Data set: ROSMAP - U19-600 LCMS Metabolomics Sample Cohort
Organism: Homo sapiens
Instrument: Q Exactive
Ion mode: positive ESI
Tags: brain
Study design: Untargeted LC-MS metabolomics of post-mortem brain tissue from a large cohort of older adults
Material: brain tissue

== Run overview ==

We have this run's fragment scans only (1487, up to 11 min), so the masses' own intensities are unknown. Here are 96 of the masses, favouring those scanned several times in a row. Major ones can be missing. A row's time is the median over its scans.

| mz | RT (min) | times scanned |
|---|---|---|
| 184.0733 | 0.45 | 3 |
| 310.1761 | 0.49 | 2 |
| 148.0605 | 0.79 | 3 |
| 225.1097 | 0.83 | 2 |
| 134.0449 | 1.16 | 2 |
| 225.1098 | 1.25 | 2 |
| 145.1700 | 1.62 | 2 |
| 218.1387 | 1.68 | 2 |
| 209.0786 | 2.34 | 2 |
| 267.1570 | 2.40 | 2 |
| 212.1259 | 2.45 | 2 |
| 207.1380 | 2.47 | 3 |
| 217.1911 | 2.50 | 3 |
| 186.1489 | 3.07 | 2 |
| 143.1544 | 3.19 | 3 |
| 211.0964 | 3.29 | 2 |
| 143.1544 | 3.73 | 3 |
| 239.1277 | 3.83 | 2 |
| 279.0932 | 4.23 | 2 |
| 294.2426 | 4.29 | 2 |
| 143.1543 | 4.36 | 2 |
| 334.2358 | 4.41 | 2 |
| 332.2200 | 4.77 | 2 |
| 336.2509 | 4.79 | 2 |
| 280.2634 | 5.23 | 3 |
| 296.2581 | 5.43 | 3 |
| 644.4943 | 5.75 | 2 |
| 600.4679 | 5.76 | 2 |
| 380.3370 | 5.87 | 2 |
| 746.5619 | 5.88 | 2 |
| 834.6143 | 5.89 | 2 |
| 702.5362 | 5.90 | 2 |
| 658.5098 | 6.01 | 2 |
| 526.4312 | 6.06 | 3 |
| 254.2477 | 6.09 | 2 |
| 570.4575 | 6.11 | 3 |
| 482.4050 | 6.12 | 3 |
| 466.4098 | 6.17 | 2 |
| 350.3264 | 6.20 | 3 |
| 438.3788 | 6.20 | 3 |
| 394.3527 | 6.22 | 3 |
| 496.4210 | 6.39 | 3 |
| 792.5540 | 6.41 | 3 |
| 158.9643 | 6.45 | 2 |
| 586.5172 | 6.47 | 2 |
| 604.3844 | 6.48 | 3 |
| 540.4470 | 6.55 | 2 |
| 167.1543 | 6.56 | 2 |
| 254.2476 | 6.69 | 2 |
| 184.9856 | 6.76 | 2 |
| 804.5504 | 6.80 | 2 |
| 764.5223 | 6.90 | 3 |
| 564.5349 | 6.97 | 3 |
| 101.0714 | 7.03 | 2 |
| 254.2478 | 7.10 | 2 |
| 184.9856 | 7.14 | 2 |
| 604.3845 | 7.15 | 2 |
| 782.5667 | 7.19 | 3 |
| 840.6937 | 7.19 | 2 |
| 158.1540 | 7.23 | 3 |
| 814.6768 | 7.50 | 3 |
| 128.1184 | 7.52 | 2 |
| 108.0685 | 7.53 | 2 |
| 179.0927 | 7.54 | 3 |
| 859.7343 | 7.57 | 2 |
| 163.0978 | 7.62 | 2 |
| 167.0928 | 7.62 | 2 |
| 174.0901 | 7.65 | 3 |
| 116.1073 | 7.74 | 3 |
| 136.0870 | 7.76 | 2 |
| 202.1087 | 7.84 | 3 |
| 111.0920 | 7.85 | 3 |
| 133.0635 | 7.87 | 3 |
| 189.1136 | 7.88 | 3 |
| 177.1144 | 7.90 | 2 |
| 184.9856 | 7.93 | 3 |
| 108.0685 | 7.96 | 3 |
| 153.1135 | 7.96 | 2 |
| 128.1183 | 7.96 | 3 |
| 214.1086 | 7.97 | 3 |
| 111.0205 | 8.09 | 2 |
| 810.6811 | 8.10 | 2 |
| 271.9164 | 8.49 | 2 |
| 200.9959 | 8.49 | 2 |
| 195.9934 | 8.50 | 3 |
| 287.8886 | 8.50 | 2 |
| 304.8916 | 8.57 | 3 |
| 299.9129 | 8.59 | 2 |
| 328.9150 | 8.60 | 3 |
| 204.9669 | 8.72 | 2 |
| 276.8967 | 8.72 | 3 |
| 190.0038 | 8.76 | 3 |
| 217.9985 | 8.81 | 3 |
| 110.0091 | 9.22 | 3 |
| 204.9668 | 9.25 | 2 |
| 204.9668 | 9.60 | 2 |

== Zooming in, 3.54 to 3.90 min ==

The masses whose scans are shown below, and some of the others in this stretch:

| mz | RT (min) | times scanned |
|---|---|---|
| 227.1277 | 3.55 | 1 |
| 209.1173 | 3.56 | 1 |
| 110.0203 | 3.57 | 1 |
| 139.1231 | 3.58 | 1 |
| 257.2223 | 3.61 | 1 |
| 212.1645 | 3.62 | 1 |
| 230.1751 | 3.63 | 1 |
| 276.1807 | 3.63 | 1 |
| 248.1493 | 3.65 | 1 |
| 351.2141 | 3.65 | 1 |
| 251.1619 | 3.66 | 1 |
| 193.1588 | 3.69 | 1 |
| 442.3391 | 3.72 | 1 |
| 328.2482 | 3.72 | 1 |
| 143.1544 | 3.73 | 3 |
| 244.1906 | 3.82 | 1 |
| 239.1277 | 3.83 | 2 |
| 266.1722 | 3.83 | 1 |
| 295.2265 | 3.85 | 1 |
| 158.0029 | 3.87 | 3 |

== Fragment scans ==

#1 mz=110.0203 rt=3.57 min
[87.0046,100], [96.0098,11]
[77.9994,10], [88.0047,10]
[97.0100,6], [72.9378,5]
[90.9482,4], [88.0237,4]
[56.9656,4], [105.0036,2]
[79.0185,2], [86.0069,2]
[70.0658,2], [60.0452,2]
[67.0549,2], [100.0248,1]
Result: Likely inorganic or metal-containing ion. A better scan would help confirm this.

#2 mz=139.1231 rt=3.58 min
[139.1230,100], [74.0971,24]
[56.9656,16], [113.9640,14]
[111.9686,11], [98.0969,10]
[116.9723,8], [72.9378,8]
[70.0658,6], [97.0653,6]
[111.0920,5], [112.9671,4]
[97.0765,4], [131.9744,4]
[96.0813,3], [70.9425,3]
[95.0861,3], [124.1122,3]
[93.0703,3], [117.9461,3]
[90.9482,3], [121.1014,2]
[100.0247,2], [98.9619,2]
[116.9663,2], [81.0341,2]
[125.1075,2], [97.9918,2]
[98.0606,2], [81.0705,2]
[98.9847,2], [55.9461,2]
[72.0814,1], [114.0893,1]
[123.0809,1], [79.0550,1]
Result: Ion formula C8H15N2+; adduct and structure open. A better scan would help confirm this.

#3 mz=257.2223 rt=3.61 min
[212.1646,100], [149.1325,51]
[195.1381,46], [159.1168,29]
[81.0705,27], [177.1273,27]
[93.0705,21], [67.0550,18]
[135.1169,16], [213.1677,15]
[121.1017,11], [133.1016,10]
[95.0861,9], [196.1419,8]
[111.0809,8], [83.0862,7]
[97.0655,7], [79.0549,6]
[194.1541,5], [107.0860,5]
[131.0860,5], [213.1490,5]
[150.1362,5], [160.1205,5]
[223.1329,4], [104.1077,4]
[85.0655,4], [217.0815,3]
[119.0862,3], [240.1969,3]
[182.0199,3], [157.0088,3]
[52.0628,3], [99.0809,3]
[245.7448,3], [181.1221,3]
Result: Tentative composition C14H29N2O2+. This ion alone may not settle the call.
Fragment ions: 212.1646 C12H22NO2+ (C2H7N lost); 194.1541 C12H20NO+; 149.1325 C11H17+; 135.1169 C10H15+; 133.1016 C10H13+; 131.0860 C10H11+; 121.1017 C9H13+; 111.0809 C7H11O+; 107.0860 C8H11+; 97.0655 C6H9O+; 95.0861 C7H11+; 93.0705 C7H9+; 83.0862 C6H11+; 81.0705 C6H9+; 79.0549 C6H7+; 67.0550 C5H7+

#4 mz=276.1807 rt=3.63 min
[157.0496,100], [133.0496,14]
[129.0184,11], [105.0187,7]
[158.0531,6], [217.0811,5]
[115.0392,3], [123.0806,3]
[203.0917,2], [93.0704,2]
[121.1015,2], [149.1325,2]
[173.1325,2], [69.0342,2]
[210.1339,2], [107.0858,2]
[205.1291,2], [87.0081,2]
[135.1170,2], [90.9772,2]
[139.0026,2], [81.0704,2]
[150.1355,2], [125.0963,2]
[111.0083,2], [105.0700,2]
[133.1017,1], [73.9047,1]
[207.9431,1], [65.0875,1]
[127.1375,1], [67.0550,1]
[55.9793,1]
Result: Tentative composition C13H26NO5+. A better scan would help confirm this. Much of the strong signal is not assigned to this ion.

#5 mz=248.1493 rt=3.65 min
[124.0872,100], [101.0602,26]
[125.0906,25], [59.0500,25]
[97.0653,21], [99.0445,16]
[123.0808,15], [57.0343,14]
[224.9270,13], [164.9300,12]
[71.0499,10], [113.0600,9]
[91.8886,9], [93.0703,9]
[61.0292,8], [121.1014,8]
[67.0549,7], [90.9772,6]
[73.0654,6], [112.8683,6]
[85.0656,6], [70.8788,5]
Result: Low-mass fragments fit 124.0872 C6H10N3+, 113.0600 C6H9O2+, 101.0602 C5H9O2+, 99.0445 C5H7O2+, 97.0653 C6H9O+. No confident formula. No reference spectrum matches.

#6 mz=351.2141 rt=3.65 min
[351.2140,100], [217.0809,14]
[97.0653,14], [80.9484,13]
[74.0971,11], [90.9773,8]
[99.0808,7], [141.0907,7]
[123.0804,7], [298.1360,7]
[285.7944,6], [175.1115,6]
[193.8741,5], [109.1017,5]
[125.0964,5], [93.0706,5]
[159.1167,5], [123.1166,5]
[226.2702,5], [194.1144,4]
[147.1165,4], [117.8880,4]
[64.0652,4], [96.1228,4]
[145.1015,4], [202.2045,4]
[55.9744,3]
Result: Tentative composition C18H32NaO5+. This ion alone may not settle the call.

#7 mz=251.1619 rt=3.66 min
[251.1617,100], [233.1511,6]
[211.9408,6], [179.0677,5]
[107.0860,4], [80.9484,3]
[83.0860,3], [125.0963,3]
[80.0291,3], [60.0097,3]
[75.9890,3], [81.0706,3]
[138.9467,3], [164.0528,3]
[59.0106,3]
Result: Tentative composition C13H24NaO3+. A better scan would help confirm this.

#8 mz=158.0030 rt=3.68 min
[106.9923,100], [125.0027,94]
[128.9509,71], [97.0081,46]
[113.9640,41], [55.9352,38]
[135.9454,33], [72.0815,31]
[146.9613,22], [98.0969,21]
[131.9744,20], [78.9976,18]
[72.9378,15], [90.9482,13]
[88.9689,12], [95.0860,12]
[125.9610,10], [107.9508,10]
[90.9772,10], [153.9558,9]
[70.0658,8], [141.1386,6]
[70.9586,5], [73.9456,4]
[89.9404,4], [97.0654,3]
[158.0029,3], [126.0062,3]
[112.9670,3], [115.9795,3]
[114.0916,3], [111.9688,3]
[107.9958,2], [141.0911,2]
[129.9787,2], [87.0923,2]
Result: No confident formula. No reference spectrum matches.

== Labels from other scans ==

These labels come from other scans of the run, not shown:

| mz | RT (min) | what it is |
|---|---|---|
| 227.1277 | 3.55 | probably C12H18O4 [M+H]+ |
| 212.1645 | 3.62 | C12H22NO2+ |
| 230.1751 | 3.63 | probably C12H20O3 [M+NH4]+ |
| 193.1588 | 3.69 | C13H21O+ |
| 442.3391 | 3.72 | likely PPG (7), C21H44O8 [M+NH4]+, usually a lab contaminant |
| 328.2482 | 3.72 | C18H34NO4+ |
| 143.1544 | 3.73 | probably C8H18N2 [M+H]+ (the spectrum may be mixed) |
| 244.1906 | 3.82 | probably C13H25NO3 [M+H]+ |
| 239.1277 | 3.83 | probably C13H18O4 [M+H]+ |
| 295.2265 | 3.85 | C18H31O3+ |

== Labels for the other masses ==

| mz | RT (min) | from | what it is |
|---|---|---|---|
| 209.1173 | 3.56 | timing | probably [M+H-H2O]+ of the molecule that gives 227.1277 (C12H18O4) |
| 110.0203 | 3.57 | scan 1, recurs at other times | probably an inorganic or metal-containing ion (perhaps background, or a peak's tail) |
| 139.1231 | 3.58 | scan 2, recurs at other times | probably C8H15N2+ (perhaps background, or a peak's tail) |
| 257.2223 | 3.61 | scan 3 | tentatively C14H29N2O2+ |
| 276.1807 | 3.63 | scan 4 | tentatively C13H26NO5+ (the spectrum may be mixed) |
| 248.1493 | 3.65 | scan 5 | no label |
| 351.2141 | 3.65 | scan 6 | tentatively C18H32NaO5+ |
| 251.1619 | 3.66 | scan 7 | tentatively C13H24NaO3+ |
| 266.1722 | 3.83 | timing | probably [M+Na]+ of the molecule that gives 244.1906 (C13H25NO3) |
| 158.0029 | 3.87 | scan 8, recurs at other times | no label (perhaps background, or a peak's tail) |

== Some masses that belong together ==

- At 3.55 min, 2 masses probably come from one molecule, C12H18O4: 227.1277 [M+H]+ and 209.1173 [M+H-H2O]+.
- At 3.82 min, 2 masses probably come from one molecule, C13H25NO3: 244.1906 [M+H]+ and 266.1722 [M+Na]+.